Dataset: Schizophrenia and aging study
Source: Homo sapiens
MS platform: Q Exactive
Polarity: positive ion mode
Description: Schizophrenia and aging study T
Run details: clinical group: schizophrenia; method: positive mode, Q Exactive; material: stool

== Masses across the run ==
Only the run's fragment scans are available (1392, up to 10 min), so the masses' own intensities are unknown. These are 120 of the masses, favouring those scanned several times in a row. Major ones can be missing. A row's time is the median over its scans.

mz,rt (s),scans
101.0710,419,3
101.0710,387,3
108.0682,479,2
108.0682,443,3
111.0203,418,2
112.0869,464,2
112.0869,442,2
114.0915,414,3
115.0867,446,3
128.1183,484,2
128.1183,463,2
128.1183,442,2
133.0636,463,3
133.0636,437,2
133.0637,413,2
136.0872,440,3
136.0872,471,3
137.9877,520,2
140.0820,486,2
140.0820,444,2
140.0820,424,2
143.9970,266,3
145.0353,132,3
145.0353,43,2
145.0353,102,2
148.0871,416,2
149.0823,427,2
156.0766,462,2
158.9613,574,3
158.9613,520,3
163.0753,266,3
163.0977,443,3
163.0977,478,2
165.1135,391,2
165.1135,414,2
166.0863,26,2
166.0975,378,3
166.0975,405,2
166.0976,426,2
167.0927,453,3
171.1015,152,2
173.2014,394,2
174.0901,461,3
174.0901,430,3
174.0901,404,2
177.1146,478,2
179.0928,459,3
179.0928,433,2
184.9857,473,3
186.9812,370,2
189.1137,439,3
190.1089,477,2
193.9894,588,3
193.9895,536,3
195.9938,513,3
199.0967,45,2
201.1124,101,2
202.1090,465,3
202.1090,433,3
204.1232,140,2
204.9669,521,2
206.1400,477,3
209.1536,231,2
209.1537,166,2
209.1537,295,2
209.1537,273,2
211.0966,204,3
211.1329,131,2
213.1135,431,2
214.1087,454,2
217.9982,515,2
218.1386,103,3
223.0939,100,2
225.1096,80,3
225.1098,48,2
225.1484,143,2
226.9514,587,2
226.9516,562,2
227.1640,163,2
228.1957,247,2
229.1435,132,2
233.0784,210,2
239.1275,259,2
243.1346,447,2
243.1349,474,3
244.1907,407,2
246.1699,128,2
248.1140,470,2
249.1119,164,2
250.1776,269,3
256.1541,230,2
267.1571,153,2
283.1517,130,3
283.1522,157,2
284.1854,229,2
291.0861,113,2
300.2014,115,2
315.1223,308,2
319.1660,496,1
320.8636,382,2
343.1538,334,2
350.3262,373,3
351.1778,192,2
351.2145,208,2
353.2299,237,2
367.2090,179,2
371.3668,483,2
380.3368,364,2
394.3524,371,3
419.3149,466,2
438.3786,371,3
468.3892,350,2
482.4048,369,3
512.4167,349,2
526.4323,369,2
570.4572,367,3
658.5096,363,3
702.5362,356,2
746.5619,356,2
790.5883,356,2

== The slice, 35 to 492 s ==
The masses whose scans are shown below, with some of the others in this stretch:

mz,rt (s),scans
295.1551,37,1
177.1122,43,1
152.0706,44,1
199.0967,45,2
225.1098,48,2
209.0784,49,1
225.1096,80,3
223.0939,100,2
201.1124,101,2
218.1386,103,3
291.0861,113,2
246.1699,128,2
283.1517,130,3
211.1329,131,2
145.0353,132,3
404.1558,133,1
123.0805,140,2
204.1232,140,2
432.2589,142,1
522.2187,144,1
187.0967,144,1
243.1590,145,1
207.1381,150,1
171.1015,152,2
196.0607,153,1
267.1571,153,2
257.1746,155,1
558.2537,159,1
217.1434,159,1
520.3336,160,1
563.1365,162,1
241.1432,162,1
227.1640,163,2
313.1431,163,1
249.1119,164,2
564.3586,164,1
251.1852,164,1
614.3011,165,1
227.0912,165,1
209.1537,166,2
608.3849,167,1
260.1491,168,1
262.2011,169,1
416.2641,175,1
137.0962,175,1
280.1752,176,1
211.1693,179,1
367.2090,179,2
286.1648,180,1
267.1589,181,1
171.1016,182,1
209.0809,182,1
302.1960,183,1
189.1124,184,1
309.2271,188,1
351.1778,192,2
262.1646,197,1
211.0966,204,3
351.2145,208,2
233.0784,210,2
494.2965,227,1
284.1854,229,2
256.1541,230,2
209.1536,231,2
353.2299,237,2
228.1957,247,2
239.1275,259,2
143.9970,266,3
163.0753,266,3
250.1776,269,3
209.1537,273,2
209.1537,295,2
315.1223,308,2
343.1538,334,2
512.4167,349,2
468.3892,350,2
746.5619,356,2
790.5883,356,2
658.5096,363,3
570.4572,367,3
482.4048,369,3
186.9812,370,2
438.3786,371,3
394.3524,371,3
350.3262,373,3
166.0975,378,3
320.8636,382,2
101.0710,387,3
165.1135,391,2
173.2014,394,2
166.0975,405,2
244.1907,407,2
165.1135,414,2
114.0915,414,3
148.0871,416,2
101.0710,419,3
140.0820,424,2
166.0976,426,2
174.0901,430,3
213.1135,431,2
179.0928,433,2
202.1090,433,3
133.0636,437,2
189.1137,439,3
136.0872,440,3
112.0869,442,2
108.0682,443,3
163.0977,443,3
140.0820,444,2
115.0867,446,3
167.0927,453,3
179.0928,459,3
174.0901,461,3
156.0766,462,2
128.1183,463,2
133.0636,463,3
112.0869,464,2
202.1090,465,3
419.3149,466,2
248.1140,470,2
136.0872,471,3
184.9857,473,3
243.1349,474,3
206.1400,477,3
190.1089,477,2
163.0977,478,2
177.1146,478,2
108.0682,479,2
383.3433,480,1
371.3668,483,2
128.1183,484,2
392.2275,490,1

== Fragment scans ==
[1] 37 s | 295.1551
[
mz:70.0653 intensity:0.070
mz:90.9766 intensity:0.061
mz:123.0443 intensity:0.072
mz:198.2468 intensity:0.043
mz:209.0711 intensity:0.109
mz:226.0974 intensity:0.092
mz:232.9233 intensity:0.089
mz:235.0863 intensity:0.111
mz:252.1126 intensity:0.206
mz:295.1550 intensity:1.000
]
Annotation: Ion C17H19N4O+, likely [M+H]+ of C17H18N4O; structure open. Estimated probability 0.96.
Assigned peaks: 70.0653 C4H8N+; 209.0711 C13H9N2O+; 226.0974 C13H12N3O+; 235.0863 C15H11N2O+; 252.1126 C15H14N3O+; 295.1550 precursor
Ranked candidates for C17H18N4O [M+H]+: 0.26 6-piperazin-1-yl-11H-benzo[b][1,4]benzodiazepin-3-ol, Oc1ccc2c(c1)N=C(N1CCNCC1)c1ccccc1N2; 0.10 6-piperazin-1-yl-11H-benzo[b][1,4]benzodiazepin-2-ol, Oc1ccc2c(c1)Nc1ccccc1C(N1CCNCC1)=N2 (in silico); 0.08 6-piperazin-1-yl-11H-benzo[b][1,4]benzodiazepin-8-ol, Oc1ccc2c(c1)C(N1CCNCC1)=Nc1ccccc1N2; 0.05 O=C1CC=CC2=C1C(N1CCNCC1)=Nc1ccccc1N2; 0.51 not listed

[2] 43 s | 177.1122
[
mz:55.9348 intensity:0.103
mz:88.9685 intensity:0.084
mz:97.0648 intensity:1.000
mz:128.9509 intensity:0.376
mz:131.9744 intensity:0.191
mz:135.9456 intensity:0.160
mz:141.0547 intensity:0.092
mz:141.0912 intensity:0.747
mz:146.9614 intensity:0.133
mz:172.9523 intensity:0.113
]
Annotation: Ion C8H17O4+, likely [M+H]+ of C8H16O4; structure open. Estimated probability 0.95.
Assigned peaks: 97.0648 C6H9O+; 141.0912 C8H13O2+

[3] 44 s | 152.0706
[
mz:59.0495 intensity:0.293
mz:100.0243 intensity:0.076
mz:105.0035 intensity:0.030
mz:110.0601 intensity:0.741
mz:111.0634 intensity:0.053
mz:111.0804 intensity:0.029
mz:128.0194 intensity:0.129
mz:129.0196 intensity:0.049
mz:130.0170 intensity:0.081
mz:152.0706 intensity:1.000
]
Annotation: C8H9NO2, seen as [M+H]+; assigned to Acetaminophen, CC(=O)Nc1ccc(O)cc1. Estimated probability 0.91.
Assigned peaks: 59.0495 C3H7O+; 110.0601 C6H8NO+; 152.0706 precursor
Ranked candidates for C8H9NO2 [M+H]+: 0.91 Acetaminophen, CC(=O)Nc1ccc(O)cc1; 0.09 not listed

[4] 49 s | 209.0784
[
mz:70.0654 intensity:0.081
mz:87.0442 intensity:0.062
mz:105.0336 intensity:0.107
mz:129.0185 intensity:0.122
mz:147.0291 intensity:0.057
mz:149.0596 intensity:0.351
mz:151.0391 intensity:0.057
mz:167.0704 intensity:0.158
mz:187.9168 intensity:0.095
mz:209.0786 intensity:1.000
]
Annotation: Fragments with one fitting formula: 167.0704 C9H11O3+, 147.0291 C5H7O5+, 129.0185 C5H5O4+, 87.0442 C4H7O2+, 70.0654 C4H8N+. No formula scored well. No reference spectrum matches.

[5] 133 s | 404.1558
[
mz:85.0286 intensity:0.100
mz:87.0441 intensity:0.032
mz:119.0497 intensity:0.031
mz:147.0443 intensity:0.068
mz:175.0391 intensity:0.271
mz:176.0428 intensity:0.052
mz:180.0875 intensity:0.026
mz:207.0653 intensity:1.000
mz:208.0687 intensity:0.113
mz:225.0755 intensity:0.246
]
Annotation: Ion C17H26NO10+, likely [M+NH4]+ of C17H22O10; structure open. Estimated probability 0.98.
Assigned peaks: 85.0286 C4H5O2+; 147.0443 C9H7O2+; 175.0391 C10H7O3+; 207.0653 C11H11O4+; 225.0755 C11H13O5+
Ranked candidates for C17H22O10 [M+NH4]+: 0.44 Sinapic acid O-glucoside, COc1cc(C=CC(=O)O)cc(OC)c1OC1OC(CO)C(O)C(O)C1O; 0.40 Sinapoylhexoside, COc1cc(C=CC(=O)OC2OC(CO)C(O)C(O)C2O)cc(OC)c1O; 0.16 not listed

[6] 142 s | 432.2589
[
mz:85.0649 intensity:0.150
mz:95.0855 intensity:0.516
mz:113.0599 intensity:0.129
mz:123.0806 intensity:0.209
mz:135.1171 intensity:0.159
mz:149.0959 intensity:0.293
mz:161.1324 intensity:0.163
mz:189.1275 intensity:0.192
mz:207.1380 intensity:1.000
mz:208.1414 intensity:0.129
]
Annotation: Ion C21H38NO8+, likely [M+NH4]+ of C21H34O8; structure open. Estimated probability 0.91.
Assigned peaks: 85.0649 C5H9O+; 95.0855 C7H11+; 113.0599 C6H9O2+; 123.0806 C8H11O+; 135.1171 C10H15+; 149.0959 C10H13O+; 161.1324 C12H17+; 189.1275 C13H17O+; 207.1380 C13H19O2+

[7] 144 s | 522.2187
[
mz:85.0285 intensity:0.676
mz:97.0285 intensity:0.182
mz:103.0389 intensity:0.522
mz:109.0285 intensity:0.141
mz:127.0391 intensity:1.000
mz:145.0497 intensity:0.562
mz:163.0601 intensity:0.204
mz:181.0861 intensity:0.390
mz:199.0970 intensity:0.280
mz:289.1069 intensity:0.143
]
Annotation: Ion C22H36NO13+, likely [M+NH4]+ of C22H32O13; structure open. Estimated probability 0.97.
Assigned peaks: 85.0285 C4H5O2+; 97.0285 C5H5O2+; 103.0389 C4H7O3+; 109.0285 C6H5O2+; 127.0391 C6H7O3+; 145.0497 C6H9O4+; 163.0601 C6H11O5+; 181.0861 C10H13O3+; 199.0970 C10H15O4+

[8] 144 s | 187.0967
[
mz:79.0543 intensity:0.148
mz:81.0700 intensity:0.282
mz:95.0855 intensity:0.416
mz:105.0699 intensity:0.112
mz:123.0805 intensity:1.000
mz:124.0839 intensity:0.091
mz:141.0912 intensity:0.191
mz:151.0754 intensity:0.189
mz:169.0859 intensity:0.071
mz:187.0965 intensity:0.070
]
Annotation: Composition C9H15O4+; not identified further. Estimated probability 1.00.
Assigned peaks: 79.0543 C6H7+; 81.0700 C6H9+; 95.0855 C7H11+; 105.0699 C8H9+; 123.0805 C8H11O+; 141.0912 C8H13O2+; 151.0754 C9H11O2+; 169.0859 C9H13O3+; 187.0965 precursor

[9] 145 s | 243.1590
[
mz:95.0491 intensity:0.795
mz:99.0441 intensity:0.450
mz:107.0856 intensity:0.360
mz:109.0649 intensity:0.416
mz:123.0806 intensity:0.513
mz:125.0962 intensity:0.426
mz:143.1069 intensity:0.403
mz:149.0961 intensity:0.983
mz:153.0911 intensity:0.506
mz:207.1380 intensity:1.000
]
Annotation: Ion C13H23O4+, likely [M+H]+ of C13H22O4; structure open. Estimated probability 0.93.
Assigned peaks: 95.0491 C6H7O+; 99.0441 C5H7O2+; 107.0856 C8H11+; 109.0649 C7H9O+; 123.0806 C8H11O+; 125.0962 C8H13O+; 143.1069 C8H15O2+; 149.0961 C10H13O+; 153.0911 C9H13O2+; 207.1380 C13H19O2+

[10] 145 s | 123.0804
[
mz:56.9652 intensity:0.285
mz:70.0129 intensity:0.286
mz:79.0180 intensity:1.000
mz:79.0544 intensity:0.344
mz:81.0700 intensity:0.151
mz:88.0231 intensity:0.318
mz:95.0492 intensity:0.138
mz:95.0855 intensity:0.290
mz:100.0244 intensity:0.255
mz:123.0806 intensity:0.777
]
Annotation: Ion C8H11O+, likely [M+H]+ of C8H10O; structure open. Estimated probability 0.97.
Assigned peaks: 79.0180 C5H3O+; 79.0544 C6H7+; 81.0700 C6H9+; 95.0492 C6H7O+; 95.0855 C7H11+; 123.0806 precursor

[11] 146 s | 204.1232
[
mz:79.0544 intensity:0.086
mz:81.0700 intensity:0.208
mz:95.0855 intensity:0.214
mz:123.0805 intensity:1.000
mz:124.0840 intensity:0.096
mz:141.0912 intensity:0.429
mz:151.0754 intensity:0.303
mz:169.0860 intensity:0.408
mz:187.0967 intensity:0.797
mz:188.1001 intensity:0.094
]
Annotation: Composition C9H18NO4+; not identified further. Estimated probability 1.00.
Assigned peaks: 79.0544 C6H7+; 81.0700 C6H9+; 95.0855 C7H11+; 123.0805 C8H11O+; 141.0912 C8H13O2+; 151.0754 C9H11O2+; 169.0860 C9H13O3+; 187.0967 C9H15O4+

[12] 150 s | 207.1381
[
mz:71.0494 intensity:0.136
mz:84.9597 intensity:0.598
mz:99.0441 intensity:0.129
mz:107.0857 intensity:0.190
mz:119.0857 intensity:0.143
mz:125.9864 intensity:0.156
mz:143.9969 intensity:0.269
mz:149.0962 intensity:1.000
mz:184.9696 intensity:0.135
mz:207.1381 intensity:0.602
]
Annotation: Appears at about the same time as scan 9, and the two masses fit one molecule, C13H22O4, as [M+H]+ there and [M+H-2H2O]+ here. So this ion is probably C13H19O2+.
Assigned peaks: 71.0494 C4H7O+; 99.0441 C5H7O2+; 107.0857 C8H11+; 119.0857 C9H11+; 149.0962 C10H13O+; 207.1381 precursor

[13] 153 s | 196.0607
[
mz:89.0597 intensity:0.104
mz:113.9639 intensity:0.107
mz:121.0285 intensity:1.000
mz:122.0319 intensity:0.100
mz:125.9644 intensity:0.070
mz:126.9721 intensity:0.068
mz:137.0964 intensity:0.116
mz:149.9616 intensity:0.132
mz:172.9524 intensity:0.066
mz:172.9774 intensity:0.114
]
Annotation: Composition C9H10NO4+; not identified further. Estimated probability 0.98.
Assigned peaks: 121.0285 C7H5O2+

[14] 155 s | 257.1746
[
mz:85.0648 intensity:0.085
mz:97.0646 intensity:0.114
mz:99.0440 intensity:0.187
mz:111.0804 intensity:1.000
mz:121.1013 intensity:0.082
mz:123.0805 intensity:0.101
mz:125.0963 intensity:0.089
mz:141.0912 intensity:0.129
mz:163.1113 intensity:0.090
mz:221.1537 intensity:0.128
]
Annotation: Composition C14H25O4+; not identified further. Estimated probability 0.99.
Assigned peaks: 85.0648 C5H9O+; 97.0646 C6H9O+; 99.0440 C5H7O2+; 111.0804 C7H11O+; 121.1013 C9H13+; 123.0805 C8H11O+; 125.0963 C8H13O+; 141.0912 C8H13O2+; 163.1113 C11H15O+; 221.1537 C14H21O2+

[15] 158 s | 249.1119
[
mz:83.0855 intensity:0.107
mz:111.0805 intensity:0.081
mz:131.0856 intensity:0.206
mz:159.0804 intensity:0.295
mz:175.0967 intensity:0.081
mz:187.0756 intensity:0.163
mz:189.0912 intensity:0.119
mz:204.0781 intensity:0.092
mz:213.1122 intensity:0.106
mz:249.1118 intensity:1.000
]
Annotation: Composition C14H17O4+; not identified further. Estimated probability 0.99.
Assigned peaks: 83.0855 C6H11+; 111.0805 C7H11O+; 131.0856 C10H11+; 159.0804 C11H11O+; 187.0756 C12H11O2+; 189.0912 C12H13O2+; 204.0781 C12H12O3+•; 249.1118 precursor

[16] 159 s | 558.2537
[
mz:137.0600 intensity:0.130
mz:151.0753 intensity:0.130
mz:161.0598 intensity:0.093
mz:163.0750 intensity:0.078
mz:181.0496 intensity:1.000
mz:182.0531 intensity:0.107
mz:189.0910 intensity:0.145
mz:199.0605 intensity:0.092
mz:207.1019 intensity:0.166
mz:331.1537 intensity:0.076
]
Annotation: Ion C26H40NO12+, likely [M+NH4]+ of C26H36O12; structure open. Estimated probability 0.95.
Assigned peaks: 137.0600 C8H9O2+; 151.0753 C9H11O2+; 161.0598 C10H9O2+; 163.0750 C10H11O2+; 181.0496 C9H9O4+; 189.0910 C12H13O2+; 199.0605 C9H11O5+; 207.1019 C12H15O3+; 331.1537 C19H23O5+

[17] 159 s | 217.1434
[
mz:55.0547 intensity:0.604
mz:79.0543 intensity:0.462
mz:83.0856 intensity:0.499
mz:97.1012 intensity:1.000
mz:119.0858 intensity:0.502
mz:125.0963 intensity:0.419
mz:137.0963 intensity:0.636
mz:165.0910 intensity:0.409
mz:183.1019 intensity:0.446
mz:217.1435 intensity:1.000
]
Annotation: Composition C11H21O4+; not identified further. Estimated probability 1.00.
Assigned peaks: 55.0547 C4H7+; 79.0543 C6H7+; 83.0856 C6H11+; 97.1012 C7H13+; 119.0858 C9H11+; 125.0963 C8H13O+; 137.0963 C9H13O+; 165.0910 C10H13O2+; 183.1019 C10H15O3+; 217.1435 precursor

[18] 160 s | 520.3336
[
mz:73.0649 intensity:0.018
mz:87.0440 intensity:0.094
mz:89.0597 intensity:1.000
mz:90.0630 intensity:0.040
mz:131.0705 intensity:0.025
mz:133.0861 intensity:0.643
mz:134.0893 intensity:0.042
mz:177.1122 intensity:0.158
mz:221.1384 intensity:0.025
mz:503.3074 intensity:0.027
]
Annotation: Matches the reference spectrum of undecaethylene glycol. Formula C22H46O12, ion [M+NH4]+, structure OCCOCCOCCOCCOCCOCCOCCOCCOCCOCCOCCO.
Assigned peaks: 73.0649 C4H9O+; 87.0440 C4H7O2+; 89.0597 C4H9O2+ from *CCOCCO; 131.0705 C6H11O3+; 133.0861 C6H13O3+ from *CCOCCOCCO; 177.1122 C8H17O4+ from *CCOCCOCCOCCO; 221.1384 C10H21O5+ from *CCOCCOCCOCCOCCO; 503.3074 C22H47O12+

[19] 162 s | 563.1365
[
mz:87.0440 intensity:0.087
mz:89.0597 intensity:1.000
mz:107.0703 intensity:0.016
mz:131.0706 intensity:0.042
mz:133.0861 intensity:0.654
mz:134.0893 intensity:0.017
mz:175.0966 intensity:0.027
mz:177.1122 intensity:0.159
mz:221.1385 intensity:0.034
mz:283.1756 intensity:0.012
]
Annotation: [M+Na]+ of C24H28O14; a weak lead is COc1cc(C(=O)OCC2OC(OC(=O)c3cc(OC)c(O)c(OC)c3)C(O)C(O)C2O)cc(OC)c1O or something close to it. This ion alone may not settle the call. Estimated probability 0.50.
Assigned peaks: 87.0440 C4H7O2+; 89.0597 C4H9O2+; 131.0706 C6H11O3+; 133.0861 C6H13O3+; 177.1122 C8H17O4+

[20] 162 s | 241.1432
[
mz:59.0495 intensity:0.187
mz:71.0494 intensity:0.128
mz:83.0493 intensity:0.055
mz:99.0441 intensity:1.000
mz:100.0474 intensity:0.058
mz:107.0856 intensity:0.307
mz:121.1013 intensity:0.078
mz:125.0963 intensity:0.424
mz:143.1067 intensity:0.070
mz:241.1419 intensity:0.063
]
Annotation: Composition C13H21O4+; not identified further. Estimated probability 0.99.
Assigned peaks: 59.0495 C3H7O+; 71.0494 C4H7O+; 83.0493 C5H7O+; 99.0441 C5H7O2+; 107.0856 C8H11+; 121.1013 C9H13+; 125.0963 C8H13O+; 143.1067 C8H15O2+; 241.1419 precursor

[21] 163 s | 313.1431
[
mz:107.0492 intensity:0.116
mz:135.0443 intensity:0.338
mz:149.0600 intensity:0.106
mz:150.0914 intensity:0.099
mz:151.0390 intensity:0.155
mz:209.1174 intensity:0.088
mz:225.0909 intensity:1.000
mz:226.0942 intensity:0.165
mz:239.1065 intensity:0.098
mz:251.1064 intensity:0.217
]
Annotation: Composition C19H21O4+; not identified further. Estimated probability 1.00.
Assigned peaks: 107.0492 C7H7O+; 135.0443 C8H7O2+; 149.0600 C9H9O2+; 151.0390 C8H7O3+; 209.1174 C12H17O3+; 225.0909 C15H13O2+; 239.1065 C16H15O2+; 251.1064 C17H15O2+

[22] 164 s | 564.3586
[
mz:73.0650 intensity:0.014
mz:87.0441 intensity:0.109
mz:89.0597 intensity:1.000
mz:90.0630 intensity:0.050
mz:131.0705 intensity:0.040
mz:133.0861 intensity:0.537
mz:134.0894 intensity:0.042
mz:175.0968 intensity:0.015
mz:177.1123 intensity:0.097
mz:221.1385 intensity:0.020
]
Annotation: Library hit: dodecaethylene glycol; C24H50O13; [M+NH4]+; C(COCCOCCOCCOCCOCCOCCOCCOCCO)OCCOCCOCCO.
Assigned peaks: 73.0650 C4H9O+; 87.0441 C4H7O2+; 89.0597 C4H9O2+ from *CCOCCO; 131.0705 C6H11O3+; 133.0861 C6H13O3+ from *CCOCCOCCO; 175.0968 C8H15O4+; 177.1123 C8H17O4+ from *CCOCCOCCOCCO; 221.1385 C10H21O5+ from *CCOCCOCCOCCOCCO

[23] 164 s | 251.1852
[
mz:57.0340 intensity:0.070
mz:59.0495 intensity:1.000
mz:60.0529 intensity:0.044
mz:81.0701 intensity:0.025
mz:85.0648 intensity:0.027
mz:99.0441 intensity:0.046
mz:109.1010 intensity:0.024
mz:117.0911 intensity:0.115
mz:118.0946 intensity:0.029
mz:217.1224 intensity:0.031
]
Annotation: Ion C12H27O5+, likely [M+H]+ of C12H26O5; structure open. Estimated probability 0.96.
Assigned peaks: 57.0340 C3H5O+; 59.0495 C3H7O+; 99.0441 C5H7O2+; 117.0911 C6H13O2+
Ranked candidates for C12H26O5 [M+H]+: 0.48 Tetrapropylene glycol, CC(O)COC(C)COC(C)COC(C)CO; 0.05 CC(O)COCC(C)OC(C)COCC(C)O; 0.04 1-[2-[2-(2-hydroxypropoxy)propoxy]propoxy]propan-2-ol, CC(O)COCC(C)OCC(C)OCC(C)O; 0.04 CC(O)COC(C)COCC(C)OCC(C)O; 0.39 not listed

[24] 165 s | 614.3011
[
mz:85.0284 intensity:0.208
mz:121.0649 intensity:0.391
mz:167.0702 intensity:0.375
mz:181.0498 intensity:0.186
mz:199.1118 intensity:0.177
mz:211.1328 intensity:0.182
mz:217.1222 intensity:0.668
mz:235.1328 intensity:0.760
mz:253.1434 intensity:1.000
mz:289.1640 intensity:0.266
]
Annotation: Ion C26H48NO15+, likely [M+NH4]+ of C26H44O15; structure open. Estimated probability 0.99. Class: Fatty Acyls.
Assigned peaks: 85.0284 C4H5O2+; 121.0649 C8H9O+; 167.0702 C9H11O3+; 181.0498 C9H9O4+; 199.1118 C14H15O+; 211.1328 C12H19O3+; 217.1222 C14H17O2+; 235.1328 C14H19O3+; 253.1434 C14H21O4+; 289.1640 C14H25O6+

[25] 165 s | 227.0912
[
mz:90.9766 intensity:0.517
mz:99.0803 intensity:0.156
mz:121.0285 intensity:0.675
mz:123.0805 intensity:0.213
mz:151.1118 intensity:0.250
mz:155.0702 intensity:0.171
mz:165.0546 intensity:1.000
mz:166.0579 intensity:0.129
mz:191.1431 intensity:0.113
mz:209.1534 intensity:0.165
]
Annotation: Ion C11H15O5+, likely [M+H]+ of C11H14O5; structure open. Estimated probability 0.98.
Assigned peaks: 99.0803 C6H11O+; 121.0285 C7H5O2+; 123.0805 C8H11O+; 155.0702 C8H11O3+; 165.0546 C9H9O3+

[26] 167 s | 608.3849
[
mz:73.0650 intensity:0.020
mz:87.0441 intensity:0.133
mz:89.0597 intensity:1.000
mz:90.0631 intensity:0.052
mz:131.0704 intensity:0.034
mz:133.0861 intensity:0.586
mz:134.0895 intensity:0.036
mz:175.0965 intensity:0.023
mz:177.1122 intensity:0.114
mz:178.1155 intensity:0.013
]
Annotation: Tentative: HO-PEG13-OH (C26H54O14, [M+NH4]+), OCCOCCOCCOCCOCCOCCOCCOCCOCCOCCOCCOCCOCCO, or a close isomer.
Assigned peaks: 73.0650 C4H9O+; 87.0441 C4H7O2+; 89.0597 C4H9O2+; 133.0861 C6H13O3+; 177.1122 C8H17O4+

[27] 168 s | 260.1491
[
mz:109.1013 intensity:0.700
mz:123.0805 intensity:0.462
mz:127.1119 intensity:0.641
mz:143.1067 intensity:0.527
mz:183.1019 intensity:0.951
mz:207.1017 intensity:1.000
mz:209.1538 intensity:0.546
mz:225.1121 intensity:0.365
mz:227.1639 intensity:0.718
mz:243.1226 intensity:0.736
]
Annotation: Composition C12H22NO5+; not identified further. Estimated probability 0.99.
Assigned peaks: 109.1013 C8H13+; 123.0805 C8H11O+; 127.1119 C8H15O+; 143.1067 C8H15O2+; 183.1019 C10H15O3+; 207.1017 C12H15O3+; 225.1121 C12H17O4+; 243.1226 C12H19O5+

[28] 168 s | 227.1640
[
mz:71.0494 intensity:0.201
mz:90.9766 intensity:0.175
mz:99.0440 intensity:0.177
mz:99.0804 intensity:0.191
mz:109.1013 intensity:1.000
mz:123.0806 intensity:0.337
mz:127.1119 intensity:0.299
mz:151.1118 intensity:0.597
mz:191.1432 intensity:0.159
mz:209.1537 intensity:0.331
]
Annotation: Composition C13H23O3+; not identified further. Estimated probability 1.00.
Assigned peaks: 71.0494 C4H7O+; 99.0440 C5H7O2+; 99.0804 C6H11O+; 109.1013 C8H13+; 123.0806 C8H11O+; 127.1119 C8H15O+; 151.1118 C10H15O+; 191.1432 C13H19O+; 209.1537 C13H21O2+

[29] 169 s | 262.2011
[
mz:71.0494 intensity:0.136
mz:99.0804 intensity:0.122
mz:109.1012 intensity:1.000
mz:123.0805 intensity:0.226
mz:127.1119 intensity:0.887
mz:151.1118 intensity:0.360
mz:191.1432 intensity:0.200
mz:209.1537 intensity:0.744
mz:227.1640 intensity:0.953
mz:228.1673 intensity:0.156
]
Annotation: Ion C13H28NO4+, likely [M+NH4]+ of C13H24O4; structure open. Estimated probability 0.99.
Assigned peaks: 71.0494 C4H7O+; 99.0804 C6H11O+; 109.1012 C8H13+; 123.0805 C8H11O+; 127.1119 C8H15O+; 151.1118 C10H15O+; 191.1432 C13H19O+; 209.1537 C13H21O2+; 227.1640 C13H23O3+
Ranked candidates for C13H24O4 [M+NH4]+: 0.11 CC(=O)CCC(O)C1(C)CCC(C(C)(C)O)O1; 0.89 not listed

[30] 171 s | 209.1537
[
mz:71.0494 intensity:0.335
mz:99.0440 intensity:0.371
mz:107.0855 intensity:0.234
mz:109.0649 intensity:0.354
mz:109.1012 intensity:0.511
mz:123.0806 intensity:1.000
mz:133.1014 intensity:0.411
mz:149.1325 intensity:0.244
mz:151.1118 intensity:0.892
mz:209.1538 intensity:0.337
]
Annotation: Comes out with scan 29, and the two masses fit one molecule, C13H24O4, as [M+NH4]+ there and [M+H-2H2O]+ here. So this ion is probably C13H21O2+.
Assigned peaks: 71.0494 C4H7O+; 99.0440 C5H7O2+; 107.0855 C8H11+; 109.0649 C7H9O+; 109.1012 C8H13+; 123.0806 C8H11O+; 133.1014 C10H13+; 149.1325 C11H17+; 151.1118 C10H15O+; 209.1538 precursor

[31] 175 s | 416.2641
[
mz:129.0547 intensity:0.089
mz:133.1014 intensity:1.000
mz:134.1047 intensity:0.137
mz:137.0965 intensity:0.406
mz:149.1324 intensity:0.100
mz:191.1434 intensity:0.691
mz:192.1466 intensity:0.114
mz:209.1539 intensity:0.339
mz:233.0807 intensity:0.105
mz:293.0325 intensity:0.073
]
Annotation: Ion C21H38NO7+, likely [M+NH4]+ of C21H34O7; structure open. Estimated probability 0.70.
Assigned peaks: 129.0547 C6H9O3+; 133.1014 C10H13+; 137.0965 C9H13O+; 149.1324 C11H17+; 191.1434 C13H19O+; 209.1539 C13H21O2+

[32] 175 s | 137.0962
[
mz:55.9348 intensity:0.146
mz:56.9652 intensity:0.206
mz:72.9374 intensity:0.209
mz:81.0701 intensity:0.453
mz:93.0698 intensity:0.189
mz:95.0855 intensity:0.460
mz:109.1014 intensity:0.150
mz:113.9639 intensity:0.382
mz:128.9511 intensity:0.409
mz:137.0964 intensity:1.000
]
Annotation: Ion C9H13O+, likely [M+H]+ of C9H12O; structure open. Estimated probability 0.93.
Assigned peaks: 81.0701 C6H9+; 93.0698 C7H9+; 95.0855 C7H11+; 109.1014 C8H13+; 137.0964 precursor

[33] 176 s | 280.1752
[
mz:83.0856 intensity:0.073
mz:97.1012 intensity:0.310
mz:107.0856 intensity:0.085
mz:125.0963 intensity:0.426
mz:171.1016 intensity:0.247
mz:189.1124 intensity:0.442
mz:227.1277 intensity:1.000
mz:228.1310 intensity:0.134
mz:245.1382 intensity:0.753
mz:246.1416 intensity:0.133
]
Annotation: Ion C12H26NO6+, likely [M+NH4]+ of C12H22O6; structure open. Estimated probability 1.00.
Assigned peaks: 83.0856 C6H11+; 97.1012 C7H13+; 107.0856 C8H11+; 125.0963 C8H13O+; 171.1016 C9H15O3+; 189.1124 C9H17O4+; 227.1277 C12H19O4+; 245.1382 C12H21O5+

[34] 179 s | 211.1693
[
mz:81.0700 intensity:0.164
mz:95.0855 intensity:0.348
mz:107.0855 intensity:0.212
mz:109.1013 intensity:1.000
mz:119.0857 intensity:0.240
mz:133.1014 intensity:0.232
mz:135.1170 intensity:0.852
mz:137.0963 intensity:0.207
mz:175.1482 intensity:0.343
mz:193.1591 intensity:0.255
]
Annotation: Composition C13H23O2+; not identified further. Estimated probability 1.00.
Assigned peaks: 81.0700 C6H9+; 95.0855 C7H11+; 107.0855 C8H11+; 109.1013 C8H13+; 133.1014 C10H13+; 135.1170 C10H15+; 137.0963 C9H13O+; 175.1482 C13H19+; 193.1591 C13H21O+

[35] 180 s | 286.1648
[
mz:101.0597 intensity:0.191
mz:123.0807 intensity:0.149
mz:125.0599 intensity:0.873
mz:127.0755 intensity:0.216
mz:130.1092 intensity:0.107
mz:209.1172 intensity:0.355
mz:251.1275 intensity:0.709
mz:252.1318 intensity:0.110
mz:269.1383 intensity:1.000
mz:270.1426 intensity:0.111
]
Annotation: Ion C14H24NO5+, likely [M+NH4]+ of C14H20O5; structure open. Estimated probability 0.96.
Assigned peaks: 101.0597 C5H9O2+; 123.0807 C8H11O+; 125.0599 C7H9O2+; 127.0755 C7H11O2+; 209.1172 C12H17O3+; 251.1275 C14H19O4+; 269.1383 C14H21O5+
Ranked candidates for C14H20O5 [M+NH4]+: 0.47 CC1(C2CCC(C3(C)CCC(=O)O3)O2)CCC(=O)O1; 0.53 not listed

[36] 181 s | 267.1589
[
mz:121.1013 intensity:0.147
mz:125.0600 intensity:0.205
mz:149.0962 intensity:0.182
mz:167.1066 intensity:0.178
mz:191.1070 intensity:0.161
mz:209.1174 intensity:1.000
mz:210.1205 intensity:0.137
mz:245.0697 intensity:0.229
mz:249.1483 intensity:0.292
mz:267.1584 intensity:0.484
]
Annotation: Composition C15H23O4+; not identified further. Estimated probability 1.00.
Assigned peaks: 121.1013 C9H13+; 125.0600 C7H9O2+; 149.0962 C10H13O+; 167.1066 C10H15O2+; 191.1070 C12H15O2+; 209.1174 C12H17O3+; 249.1483 C15H21O3+; 267.1584 precursor

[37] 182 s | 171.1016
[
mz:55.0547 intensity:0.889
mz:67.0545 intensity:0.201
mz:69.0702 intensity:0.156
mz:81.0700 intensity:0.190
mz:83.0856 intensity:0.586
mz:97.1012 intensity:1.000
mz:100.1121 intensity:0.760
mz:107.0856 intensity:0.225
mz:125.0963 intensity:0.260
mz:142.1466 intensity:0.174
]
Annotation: Ion C9H15O3+, likely [M+H]+ of C9H14O3; structure open. Estimated probability 0.76.
Assigned peaks: 55.0547 C4H7+; 67.0545 C5H7+; 69.0702 C5H9+; 81.0700 C6H9+; 83.0856 C6H11+; 97.1012 C7H13+; 107.0856 C8H11+; 125.0963 C8H13O+

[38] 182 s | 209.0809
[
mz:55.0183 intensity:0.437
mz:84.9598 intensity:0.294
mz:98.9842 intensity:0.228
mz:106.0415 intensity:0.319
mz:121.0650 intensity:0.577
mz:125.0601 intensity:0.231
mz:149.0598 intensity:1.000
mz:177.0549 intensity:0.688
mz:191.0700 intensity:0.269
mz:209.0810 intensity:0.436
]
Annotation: Composition C11H13O4+; not identified further. Estimated probability 1.00.
Assigned peaks: 55.0183 C3H3O+; 106.0415 C7H6O+•; 121.0650 C8H9O+; 125.0601 C7H9O2+; 149.0598 C9H9O2+; 177.0549 C10H9O3+; 191.0700 C11H11O3+; 209.0810 precursor

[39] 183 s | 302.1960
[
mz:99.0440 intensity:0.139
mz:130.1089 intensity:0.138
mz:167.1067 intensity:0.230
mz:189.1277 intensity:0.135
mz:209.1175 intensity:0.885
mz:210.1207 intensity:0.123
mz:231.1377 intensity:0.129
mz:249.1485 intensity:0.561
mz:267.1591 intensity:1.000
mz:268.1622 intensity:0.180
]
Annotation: Ion C15H28NO5+, likely [M+NH4]+ of C15H24O5; structure open. Estimated probability 0.98.
Assigned peaks: 99.0440 C5H7O2+; 167.1067 C10H15O2+; 189.1277 C13H17O+; 209.1175 C12H17O3+; 231.1377 C15H19O2+; 249.1485 C15H21O3+; 267.1591 C15H23O4+

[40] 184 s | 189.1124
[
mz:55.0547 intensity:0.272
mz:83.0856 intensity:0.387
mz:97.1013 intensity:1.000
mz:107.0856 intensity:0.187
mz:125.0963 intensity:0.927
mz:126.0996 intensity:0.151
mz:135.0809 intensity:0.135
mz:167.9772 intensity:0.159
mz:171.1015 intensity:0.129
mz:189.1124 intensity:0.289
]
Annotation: Neutral formula C9H16O4 ([M+H]+); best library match Azelaic acid, SMILES O=C(O)CCCCCCCC(=O)O.
Assigned peaks: 55.0547 C4H7+; 83.0856 C6H11+; 97.1013 C7H13+; 107.0856 C8H11+; 125.0963 C8H13O+; 135.0809 C9H11O+; 171.1015 C9H15O3+; 189.1124 precursor

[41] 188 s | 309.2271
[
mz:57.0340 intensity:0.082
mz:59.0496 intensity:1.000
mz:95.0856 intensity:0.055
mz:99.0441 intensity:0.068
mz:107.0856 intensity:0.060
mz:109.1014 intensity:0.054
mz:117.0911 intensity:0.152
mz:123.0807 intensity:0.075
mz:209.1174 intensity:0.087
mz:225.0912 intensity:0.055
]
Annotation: Ion C15H33O6+, likely [M+H]+ of C15H32O6; structure open. Estimated probability 0.99.
Assigned peaks: 57.0340 C3H5O+; 59.0496 C3H7O+; 95.0856 C7H11+; 99.0441 C5H7O2+; 107.0856 C8H11+; 109.1014 C8H13+; 117.0911 C6H13O2+; 123.0807 C8H11O+
Ranked candidates for C15H32O6 [M+H]+: 0.20 PPG (5), CC(O)COC(C)COC(C)COC(C)COC(C)CO; 0.80 not listed

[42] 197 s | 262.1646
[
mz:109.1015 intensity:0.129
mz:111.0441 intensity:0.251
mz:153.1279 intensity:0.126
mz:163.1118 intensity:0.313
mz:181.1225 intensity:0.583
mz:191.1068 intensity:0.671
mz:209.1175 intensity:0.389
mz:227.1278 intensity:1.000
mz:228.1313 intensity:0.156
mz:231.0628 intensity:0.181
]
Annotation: Ion C12H24NO5+, likely [M+NH4]+ of C12H20O5; structure open. Estimated probability 0.96.
Assigned peaks: 109.1015 C8H13+; 111.0441 C6H7O2+; 153.1279 C10H17O+; 163.1118 C11H15O+; 181.1225 C11H17O2+; 191.1068 C12H15O2+; 209.1175 C12H17O3+; 227.1278 C12H19O4+

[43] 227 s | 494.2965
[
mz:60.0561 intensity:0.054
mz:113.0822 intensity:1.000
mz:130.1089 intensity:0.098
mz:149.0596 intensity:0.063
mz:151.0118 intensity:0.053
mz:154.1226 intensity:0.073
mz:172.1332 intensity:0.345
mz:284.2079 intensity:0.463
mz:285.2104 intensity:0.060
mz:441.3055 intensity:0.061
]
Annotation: Fragments with one fitting formula: 172.1332 C9H18NO2+, 154.1226 C9H16NO+, 113.0822 C4H9N4+. No formula scored well. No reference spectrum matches.

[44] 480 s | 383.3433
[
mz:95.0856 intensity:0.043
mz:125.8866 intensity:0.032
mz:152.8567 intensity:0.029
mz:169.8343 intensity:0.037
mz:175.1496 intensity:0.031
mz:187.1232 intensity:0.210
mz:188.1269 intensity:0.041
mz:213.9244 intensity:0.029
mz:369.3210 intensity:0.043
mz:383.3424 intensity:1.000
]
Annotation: Fragments with one fitting formula: 95.0856 C7H11+. No formula scored well. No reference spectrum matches.

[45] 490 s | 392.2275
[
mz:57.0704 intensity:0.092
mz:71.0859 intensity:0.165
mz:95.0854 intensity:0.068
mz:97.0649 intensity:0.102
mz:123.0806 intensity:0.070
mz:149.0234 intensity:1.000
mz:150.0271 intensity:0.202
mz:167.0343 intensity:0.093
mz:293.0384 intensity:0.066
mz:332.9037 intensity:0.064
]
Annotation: Ion formula probably C18H34NO8+. This spectrum alone may not be enough to confirm it. Estimated probability 0.51.
Assigned peaks: 57.0704 C4H9+; 71.0859 C5H11+; 95.0854 C7H11+; 97.0649 C6H9O+; 123.0806 C8H11O+; 149.0234 C8H5O3+; 167.0343 C8H7O4+

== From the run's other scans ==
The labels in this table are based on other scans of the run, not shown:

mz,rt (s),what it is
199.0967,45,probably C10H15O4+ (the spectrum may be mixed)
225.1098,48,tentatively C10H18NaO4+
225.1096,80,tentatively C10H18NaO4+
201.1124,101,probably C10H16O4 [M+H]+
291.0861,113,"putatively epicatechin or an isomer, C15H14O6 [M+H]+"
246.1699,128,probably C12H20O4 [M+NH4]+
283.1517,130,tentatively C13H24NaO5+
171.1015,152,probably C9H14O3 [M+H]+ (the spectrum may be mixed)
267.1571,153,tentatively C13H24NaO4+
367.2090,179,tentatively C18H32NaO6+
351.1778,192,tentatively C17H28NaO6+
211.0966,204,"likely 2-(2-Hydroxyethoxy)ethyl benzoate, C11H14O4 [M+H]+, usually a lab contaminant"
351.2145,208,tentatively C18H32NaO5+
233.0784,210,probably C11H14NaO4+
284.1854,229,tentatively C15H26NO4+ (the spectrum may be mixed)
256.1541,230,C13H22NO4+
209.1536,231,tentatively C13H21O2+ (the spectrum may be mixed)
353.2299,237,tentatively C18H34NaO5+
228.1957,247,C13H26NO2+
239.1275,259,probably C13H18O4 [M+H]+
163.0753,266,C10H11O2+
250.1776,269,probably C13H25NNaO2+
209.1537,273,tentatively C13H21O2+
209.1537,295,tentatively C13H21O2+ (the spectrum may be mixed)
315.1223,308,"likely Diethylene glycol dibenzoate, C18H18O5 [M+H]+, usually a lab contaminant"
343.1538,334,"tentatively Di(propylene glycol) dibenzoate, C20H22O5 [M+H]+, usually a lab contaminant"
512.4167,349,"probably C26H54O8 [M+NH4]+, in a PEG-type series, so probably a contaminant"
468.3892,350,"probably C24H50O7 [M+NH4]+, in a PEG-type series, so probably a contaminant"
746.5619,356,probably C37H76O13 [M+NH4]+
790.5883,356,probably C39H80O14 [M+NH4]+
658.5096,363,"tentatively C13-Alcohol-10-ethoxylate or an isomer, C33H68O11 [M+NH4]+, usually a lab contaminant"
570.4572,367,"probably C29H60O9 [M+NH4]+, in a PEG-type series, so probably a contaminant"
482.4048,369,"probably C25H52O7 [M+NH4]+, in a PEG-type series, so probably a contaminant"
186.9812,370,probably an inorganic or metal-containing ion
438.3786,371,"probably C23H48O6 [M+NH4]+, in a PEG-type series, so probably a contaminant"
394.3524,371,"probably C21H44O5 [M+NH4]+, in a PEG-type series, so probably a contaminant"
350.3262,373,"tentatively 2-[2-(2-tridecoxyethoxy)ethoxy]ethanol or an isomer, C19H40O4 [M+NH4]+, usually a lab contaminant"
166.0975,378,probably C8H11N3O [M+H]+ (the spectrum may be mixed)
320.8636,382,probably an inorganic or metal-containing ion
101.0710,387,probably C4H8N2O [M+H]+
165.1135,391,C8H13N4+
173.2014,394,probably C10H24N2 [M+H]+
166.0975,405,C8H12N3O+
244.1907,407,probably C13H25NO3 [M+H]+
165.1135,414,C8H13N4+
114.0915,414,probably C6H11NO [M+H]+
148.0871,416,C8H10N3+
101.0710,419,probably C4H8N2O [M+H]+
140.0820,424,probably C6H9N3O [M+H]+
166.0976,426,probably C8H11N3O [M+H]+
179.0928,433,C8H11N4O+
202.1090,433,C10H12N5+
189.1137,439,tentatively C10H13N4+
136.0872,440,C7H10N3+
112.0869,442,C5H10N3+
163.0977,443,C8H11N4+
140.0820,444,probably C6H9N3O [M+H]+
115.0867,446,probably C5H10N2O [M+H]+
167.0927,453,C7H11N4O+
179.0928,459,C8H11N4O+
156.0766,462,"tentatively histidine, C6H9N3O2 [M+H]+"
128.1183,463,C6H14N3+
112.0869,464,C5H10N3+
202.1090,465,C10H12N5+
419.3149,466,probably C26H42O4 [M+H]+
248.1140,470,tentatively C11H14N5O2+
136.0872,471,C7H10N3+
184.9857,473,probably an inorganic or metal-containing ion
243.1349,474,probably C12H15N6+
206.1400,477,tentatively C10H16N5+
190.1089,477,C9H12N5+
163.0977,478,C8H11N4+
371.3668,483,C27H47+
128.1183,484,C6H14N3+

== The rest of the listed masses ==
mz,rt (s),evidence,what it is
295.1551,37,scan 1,probably C17H18N4O [M+H]+
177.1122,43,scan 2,probably C8H16O4 [M+H]+
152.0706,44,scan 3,"Acetaminophen, C8H9NO2 [M+H]+"
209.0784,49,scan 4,no label
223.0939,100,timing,probably [M+Na]+ of the molecule that gives 201.1124 (C10H16O4)
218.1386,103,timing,probably [M+NH4]+ of the molecule that gives 201.1124 (C10H16O4)
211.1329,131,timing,probably [M+H-H2O]+ of the molecule that gives 246.1699 (C12H20O4)
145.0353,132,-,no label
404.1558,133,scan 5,probably C17H22O10 [M+NH4]+
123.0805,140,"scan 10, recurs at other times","probably C8H10O [M+H]+ (perhaps background, or a peak's tail)"
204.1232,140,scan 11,C9H18NO4+
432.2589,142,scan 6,probably C21H34O8 [M+NH4]+
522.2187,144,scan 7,probably C22H32O13 [M+NH4]+
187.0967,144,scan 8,C9H15O4+
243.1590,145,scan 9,probably C13H22O4 [M+H]+
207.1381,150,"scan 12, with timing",probably [M+H-2H2O]+ of the molecule that gives 243.1590 (C13H22O4)
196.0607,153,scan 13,C9H10NO4+
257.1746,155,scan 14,C14H25O4+
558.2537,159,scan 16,probably C26H36O12 [M+NH4]+
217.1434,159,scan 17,C11H21O4+
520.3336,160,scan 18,"putatively undecaethylene glycol, C22H46O12 [M+NH4]+, usually a lab contaminant"
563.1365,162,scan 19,"tentatively COc1cc(C(=O)OCC2OC(OC(=O)c3cc(OC)c(O)c(OC)c3)C(O)C(O)C2O)cc(OC)c1O or an isomer, C24H28O14 [M+Na]+"
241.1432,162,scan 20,C13H21O4+
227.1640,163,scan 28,C13H23O3+
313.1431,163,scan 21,C19H21O4+
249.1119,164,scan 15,C14H17O4+
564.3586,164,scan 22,"putatively dodecaethylene glycol, C24H50O13 [M+NH4]+, usually a lab contaminant"
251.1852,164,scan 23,probably C12H26O5 [M+H]+
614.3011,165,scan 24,probably C26H44O15 [M+NH4]+
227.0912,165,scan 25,probably C11H14O5 [M+H]+
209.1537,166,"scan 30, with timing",probably [M+H-2H2O]+ of the molecule that gives 262.2011 (C13H24O4)
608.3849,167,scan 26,"tentatively HO-PEG13-OH or an isomer, C26H54O14 [M+NH4]+, usually a lab contaminant"
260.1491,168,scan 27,C12H22NO5+
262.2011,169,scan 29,probably C13H24O4 [M+NH4]+
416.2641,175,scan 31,probably C21H34O7 [M+NH4]+
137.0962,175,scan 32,probably C9H12O [M+H]+
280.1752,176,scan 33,probably C12H22O6 [M+NH4]+
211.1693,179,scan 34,C13H23O2+
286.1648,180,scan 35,probably C14H20O5 [M+NH4]+
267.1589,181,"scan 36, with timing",probably [M+H-H2O]+ of the molecule that gives 302.1960 (C15H24O5)
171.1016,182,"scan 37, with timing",probably [M+H-H2O]+ of the molecule that gives 189.1124 (putatively Azelaic acid)
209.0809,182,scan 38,C11H13O4+
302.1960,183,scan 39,probably C15H24O5 [M+NH4]+
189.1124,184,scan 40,"putatively Azelaic acid, C9H16O4 [M+H]+"
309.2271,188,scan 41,probably C15H32O6 [M+H]+
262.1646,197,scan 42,probably C12H20O5 [M+NH4]+
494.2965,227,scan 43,no label
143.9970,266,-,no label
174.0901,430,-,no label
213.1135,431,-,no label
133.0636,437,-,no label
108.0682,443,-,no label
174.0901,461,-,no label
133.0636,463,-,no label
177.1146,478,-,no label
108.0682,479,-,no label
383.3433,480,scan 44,no label
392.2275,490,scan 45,tentatively C18H34NO8+

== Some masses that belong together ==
- At 101 s, 3 masses probably come from one molecule, C10H16O4: 201.1124 [M+H]+, 223.0939 [M+Na]+ and 218.1386 [M+NH4]+.
- At 128 s, 2 masses probably come from one molecule, C12H20O4: 246.1699 [M+NH4]+ and 211.1329 [M+H-H2O]+.
- At 145 s, 2 masses probably come from one molecule, C13H22O4: 243.1590 [M+H]+ and 207.1381 [M+H-2H2O]+.
- At 169 s, 2 masses probably come from one molecule, C13H24O4: 262.2011 [M+NH4]+ and 209.1537 [M+H-2H2O]+.
- At 183 s, 2 masses probably come from one molecule, C15H24O5: 302.1960 [M+NH4]+ and 267.1589 [M+H-H2O]+.
- At 184 s, 2 masses probably come from one molecule, putatively Azelaic acid (C9H16O4): 189.1124 [M+H]+ and 171.1016 [M+H-H2O]+.